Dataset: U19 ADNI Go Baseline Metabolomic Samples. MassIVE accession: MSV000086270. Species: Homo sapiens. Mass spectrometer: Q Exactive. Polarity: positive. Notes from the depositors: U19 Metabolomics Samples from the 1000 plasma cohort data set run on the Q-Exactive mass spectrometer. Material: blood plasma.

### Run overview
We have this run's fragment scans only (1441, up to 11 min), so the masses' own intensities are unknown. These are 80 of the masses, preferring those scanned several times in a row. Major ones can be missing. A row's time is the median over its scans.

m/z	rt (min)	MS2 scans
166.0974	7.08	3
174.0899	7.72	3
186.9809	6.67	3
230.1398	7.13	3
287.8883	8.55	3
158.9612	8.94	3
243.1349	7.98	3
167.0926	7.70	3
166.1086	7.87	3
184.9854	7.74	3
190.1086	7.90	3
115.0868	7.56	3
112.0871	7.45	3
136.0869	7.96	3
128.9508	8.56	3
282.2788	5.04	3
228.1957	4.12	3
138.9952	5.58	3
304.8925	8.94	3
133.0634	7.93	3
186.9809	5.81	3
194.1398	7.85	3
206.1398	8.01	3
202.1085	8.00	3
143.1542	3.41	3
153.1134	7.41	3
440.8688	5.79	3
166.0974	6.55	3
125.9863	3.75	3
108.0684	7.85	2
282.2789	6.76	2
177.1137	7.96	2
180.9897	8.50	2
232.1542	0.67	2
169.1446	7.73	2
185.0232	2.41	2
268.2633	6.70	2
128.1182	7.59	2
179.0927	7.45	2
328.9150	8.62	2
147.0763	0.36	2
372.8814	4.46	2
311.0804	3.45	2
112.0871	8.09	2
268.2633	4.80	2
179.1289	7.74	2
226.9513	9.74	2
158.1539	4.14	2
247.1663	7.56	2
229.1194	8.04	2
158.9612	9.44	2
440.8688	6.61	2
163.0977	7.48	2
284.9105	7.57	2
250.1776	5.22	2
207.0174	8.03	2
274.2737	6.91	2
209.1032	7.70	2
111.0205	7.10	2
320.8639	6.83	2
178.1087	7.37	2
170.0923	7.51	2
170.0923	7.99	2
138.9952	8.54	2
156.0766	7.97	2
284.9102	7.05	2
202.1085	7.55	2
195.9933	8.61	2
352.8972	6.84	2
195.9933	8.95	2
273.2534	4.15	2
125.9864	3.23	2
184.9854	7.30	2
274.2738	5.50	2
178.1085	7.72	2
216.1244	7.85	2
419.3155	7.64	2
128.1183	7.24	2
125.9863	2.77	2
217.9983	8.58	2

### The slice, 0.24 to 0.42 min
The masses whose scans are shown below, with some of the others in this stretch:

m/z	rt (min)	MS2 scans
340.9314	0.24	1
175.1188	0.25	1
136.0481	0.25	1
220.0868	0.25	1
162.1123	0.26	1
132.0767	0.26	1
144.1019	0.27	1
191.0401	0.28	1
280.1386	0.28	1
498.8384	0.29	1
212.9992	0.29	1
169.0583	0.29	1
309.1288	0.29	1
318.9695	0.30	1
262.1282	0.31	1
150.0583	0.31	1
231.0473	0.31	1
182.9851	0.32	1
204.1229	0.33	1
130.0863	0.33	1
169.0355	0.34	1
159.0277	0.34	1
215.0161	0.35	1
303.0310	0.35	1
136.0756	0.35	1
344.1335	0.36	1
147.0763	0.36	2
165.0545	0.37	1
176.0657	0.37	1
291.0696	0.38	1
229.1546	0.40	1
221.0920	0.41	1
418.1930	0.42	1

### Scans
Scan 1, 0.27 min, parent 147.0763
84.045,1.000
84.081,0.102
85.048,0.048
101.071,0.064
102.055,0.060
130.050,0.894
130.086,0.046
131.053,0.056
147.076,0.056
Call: Putatively Glutamine (C5H10N2O3, [M+H]+): NC(=O)CCC(N)C(=O)O. Compound class: Organic acids and derivatives > Carboxylic acids and derivatives.
Assigned peaks: 84.045 = C4H6NO+ | 101.071 = C4H9N2O+ | 102.055 = C4H8NO2+ | 130.050 = C5H8NO3+ | 147.076 = C5H11N2O3+ precursor

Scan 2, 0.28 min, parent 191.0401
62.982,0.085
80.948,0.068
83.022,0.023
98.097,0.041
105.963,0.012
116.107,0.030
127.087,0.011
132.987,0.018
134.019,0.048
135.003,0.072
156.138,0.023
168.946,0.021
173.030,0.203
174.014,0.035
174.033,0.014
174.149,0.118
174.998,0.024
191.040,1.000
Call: Precursor loses NH3 to 174.014, H2O to 173.030. No confident formula. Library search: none.

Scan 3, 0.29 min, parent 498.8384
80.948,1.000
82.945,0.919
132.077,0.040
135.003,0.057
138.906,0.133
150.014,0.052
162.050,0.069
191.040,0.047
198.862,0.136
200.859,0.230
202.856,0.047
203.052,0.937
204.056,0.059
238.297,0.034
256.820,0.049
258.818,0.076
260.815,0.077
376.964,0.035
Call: Likely inorganic or metal-containing ion. (p = 0.80)

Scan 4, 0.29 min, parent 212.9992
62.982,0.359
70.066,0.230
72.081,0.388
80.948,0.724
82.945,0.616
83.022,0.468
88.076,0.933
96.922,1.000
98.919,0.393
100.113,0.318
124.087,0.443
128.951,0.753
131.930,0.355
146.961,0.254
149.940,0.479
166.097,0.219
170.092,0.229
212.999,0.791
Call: Likely inorganic or metal-containing ion. (p = 0.80)

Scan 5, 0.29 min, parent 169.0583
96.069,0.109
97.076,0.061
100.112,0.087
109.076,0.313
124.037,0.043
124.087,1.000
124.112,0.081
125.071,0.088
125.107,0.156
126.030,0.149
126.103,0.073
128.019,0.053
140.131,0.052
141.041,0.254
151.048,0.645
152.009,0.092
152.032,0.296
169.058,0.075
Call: Elutes with scan 1, and together they fit one molecule, C5H10N2O3, as [M+H]+ there and [M+Na]+ here. The ion is then C5H10N2NaO3+.

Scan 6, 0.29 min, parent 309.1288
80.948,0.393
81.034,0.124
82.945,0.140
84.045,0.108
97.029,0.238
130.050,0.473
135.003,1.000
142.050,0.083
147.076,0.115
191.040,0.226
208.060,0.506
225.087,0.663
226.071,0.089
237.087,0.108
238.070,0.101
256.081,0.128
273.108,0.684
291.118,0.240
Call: Ion C11H21N2O8+, likely [M+H]+ of C11H20N2O8; structure open. (p = 0.96).
Possible structures for C11H20N2O8 [M+H]+ (probability): NC(=O)CCC(NCC(=O)C(O)C(O)C(O)CO)C(=O)O 23% | none of these 77%
Assigned peaks: 81.034 = C5H5O+ | 84.045 = C4H6NO+ | 97.029 = C5H5O2+ | 130.050 = C5H8NO3+ | 142.050 = C6H8NO3+ | 147.076 = C5H11N2O3+ | 208.060 = C10H10NO4+ | 225.087 = C10H13N2O4+ | 226.071 = C10H12NO5+ | 237.087 = C11H13N2O4+ | 238.070 = C11H12NO5+ | 256.081 = C11H14NO6+ | 273.108 = C11H17N2O6+ | 291.118 = C11H19N2O7+

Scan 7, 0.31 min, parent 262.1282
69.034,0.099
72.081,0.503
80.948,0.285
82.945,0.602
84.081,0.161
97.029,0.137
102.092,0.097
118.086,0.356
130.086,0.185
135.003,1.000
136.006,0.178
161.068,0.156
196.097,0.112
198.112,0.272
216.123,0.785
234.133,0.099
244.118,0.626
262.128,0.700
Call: Ion formula probably C11H20NO6+. (p = 0.76). Class: Carboxylic acids and derivatives.
Possible structures for C11H21NO7 [M+H-H2O]+ (probability): N-(1-Deoxy-1-fructosyl)valine, CC(C)C(NCC1(O)OC(CO)C(O)C1O)C(=O)O 18% | CC(C)C(NCC(=O)C(O)C(O)C(O)CO)C(=O)O 6% | none of these 76%
Assigned peaks: 69.034 = C4H5O+ | 72.081 = C4H10N+ | 84.081 = C5H10N+ | 97.029 = C5H5O2+ | 102.092 = C5H12NO+ | 118.086 = C5H12NO2+ | 130.086 = C6H12NO2+ | 196.097 = C10H14NO3+ | 198.112 = C10H16NO3+ | 216.123 = C10H18NO4+ | 234.133 = C10H20NO5+ | 244.118 = C11H18NO5+ | 262.128 = C11H20NO6+ precursor

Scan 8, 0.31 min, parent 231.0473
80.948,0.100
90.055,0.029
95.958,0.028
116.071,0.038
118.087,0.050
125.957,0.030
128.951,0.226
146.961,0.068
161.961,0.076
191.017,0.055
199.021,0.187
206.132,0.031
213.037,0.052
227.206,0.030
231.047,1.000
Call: Ion formula probably C7H12NaO7+. This scan alone may not settle the call.

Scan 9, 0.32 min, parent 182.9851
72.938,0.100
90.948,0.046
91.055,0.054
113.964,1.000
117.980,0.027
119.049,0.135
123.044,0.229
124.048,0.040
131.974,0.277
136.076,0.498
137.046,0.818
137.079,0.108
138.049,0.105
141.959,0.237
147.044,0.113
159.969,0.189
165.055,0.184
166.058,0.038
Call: Reads as iron adduct ion (FeC5H7N2O2+). (p = 0.77)

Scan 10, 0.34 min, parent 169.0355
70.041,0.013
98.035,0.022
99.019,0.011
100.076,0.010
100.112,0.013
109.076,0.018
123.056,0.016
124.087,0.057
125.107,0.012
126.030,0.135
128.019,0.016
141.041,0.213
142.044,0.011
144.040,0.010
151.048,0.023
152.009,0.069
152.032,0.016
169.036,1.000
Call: [M+H]+ of C5H4N4O3, probably Uric acid, O=c1[nH]c(=O)c2[nH]c(O)nc2[nH]1. (p = 0.79). Class: Imidazopyrimidines.
Possible structures for C5H4N4O3 [M+H]+ (probability): Uric acid, O=c1[nH]c(=O)c2[nH]c(O)nc2[nH]1 79% | 2,4-dihydro-1H-pyrazolo[4,3-d]pyrimidine-3,5,7-trione, O=c1[nH]c(=O)c2[nH][nH]c(=O)c2[nH]1 5% | none of these 16%
Assigned peaks: 98.035 = C3H4N3O+ | 99.019 = C3H3N2O2+ | 126.030 = C4H4N3O2+ | 141.041 = C4H5N4O2+ | 169.036 = C5H5N4O3+ precursor

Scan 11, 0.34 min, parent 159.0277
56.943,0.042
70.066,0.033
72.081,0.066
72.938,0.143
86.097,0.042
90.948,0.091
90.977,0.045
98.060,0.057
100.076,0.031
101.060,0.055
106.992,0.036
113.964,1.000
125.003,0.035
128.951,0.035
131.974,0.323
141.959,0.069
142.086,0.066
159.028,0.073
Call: Likely inorganic or metal-containing ion. This scan alone may not settle the call. (p = 0.78)

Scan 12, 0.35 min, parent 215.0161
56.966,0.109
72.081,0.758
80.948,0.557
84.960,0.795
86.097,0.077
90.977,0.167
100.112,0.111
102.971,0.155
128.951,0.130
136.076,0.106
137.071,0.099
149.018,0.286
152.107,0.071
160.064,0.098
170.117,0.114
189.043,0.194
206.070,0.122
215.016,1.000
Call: Ion formula probably C6H8NaO7+. This scan alone may not settle the call. Some main peaks are unassigned, so the spectrum may be mixed.

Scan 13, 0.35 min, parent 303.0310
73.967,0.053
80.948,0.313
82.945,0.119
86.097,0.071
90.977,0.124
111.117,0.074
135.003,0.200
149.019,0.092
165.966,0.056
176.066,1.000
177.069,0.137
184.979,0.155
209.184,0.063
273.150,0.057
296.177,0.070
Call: Fragments with one fitting formula: 86.097 C5H12N+. No confident formula. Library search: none.

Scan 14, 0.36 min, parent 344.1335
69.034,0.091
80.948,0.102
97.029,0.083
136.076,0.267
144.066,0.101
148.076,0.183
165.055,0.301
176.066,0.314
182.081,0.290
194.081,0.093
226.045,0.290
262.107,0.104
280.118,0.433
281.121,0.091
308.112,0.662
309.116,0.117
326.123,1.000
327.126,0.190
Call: Ion C15H22NO8+, likely [M+H]+ of C15H21NO8; structure open. (p = 0.94). Class: Carboxylic acids and derivatives.
Possible structures for C15H21NO8 [M+H]+ (probability): N-(1-deoxy-fructopyranos-1-yl)-tyrosine betaine, O=C(O)C(Cc1ccc(O)cc1)NCC1(O)OCC(O)C(O)C1O 15% | N-Fructosyl tyrosine, O=C(O)C(Cc1ccc(O)cc1)NCC1(O)OC(CO)C(O)C1O 11% | O=C(O)C(Cc1ccc(O)cc1)NCC(=O)C(O)C(O)C(O)CO 3% | none of these 71%
Assigned peaks: 69.034 = C4H5O+ | 97.029 = C5H5O2+ | 136.076 = C8H10NO+ | 144.066 = C6H10NO3+ | 148.076 = C9H10NO+ | 165.055 = C9H9O3+ | 182.081 = C9H12NO3+ | 194.081 = C10H12NO3+ | 262.107 = C14H16NO4+ | 280.118 = C14H18NO5+ | 308.112 = C15H18NO6+ | 326.123 = C15H20NO7+

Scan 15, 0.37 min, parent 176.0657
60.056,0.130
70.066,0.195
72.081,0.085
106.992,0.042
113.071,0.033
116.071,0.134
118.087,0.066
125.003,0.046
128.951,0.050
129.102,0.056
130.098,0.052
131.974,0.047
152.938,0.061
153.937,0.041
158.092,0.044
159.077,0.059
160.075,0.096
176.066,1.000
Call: Fragments with one fitting formula: 113.071 C5H9N2O+. No confident formula. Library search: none.

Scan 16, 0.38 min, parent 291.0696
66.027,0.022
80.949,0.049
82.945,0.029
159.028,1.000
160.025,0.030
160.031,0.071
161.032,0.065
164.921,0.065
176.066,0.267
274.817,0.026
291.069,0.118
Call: [M+Na]+ of C10H12N4O5, probably Inosine, O=c1nc[nH]c2c1ncn2C1OC(CO)C(O)C1O. (p = 0.83). Class: Purine nucleosides.
Possible structures for C10H12N4O5 [M+Na]+ (probability): Inosine, O=c1nc[nH]c2c1ncn2C1OC(CO)C(O)C1O 83% | Allopurinol riboside, OCC1OC(n2ncc3c(O)ncnc32)C(O)C1O 3% | none of these 14%
Assigned peaks: 159.028 = C5H4N4NaO+ | 291.069 = C10H12N4NaO5+ precursor

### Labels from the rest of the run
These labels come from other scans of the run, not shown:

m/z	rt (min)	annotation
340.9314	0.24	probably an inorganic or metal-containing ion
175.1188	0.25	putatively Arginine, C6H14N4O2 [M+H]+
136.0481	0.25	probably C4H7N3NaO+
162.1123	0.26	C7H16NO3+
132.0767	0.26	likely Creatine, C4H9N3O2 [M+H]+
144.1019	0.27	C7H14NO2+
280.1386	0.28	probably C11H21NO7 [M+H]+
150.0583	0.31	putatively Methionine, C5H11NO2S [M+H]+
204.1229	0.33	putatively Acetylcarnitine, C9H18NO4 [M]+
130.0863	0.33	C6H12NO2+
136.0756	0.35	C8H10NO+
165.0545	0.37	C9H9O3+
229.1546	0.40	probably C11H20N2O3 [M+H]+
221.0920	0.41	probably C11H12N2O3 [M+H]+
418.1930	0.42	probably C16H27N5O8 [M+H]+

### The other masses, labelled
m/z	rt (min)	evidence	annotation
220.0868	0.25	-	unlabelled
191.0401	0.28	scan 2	unlabelled
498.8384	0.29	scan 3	probably an inorganic or metal-containing ion
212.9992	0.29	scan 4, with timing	probably [M+2Na-H]+ of the molecule that gives 169.0355 (likely Uric acid)
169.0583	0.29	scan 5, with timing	probably [M+Na]+ of the molecule that gives 147.0763 (putatively Glutamine)
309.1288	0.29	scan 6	probably C11H20N2O8 [M+H]+
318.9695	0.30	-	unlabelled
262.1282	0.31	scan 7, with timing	probably [M+H-H2O]+ of the molecule that gives 280.1386 (C11H21NO7)
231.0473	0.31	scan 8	tentatively C7H12NaO7+
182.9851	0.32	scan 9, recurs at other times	probably an iron adduct ion (perhaps background, or a peak's tail)
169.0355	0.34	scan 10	likely Uric acid, C5H4N4O3 [M+H]+
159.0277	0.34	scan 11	probably an inorganic or metal-containing ion
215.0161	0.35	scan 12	tentatively C6H8NaO7+ (the spectrum may be mixed)
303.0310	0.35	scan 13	unlabelled
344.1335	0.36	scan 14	probably C15H21NO8 [M+H]+
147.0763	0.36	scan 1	putatively Glutamine, C5H10N2O3 [M+H]+
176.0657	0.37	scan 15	unlabelled
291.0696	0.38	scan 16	likely Inosine, C10H12N4O5 [M+Na]+

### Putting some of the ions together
- At 0.28 min, 2 masses probably come from one molecule, C11H21NO7: 280.1386 [M+H]+ and 262.1282 [M+H-H2O]+.
- At 0.34 min, 2 masses probably come from one molecule, likely Uric acid (C5H4N4O3): 169.0355 [M+H]+ and 212.9992 [M+2Na-H]+.
- At 0.36 min, 2 masses probably come from one molecule, putatively Glutamine (C5H10N2O3): 147.0763 [M+H]+ and 169.0583 [M+Na]+.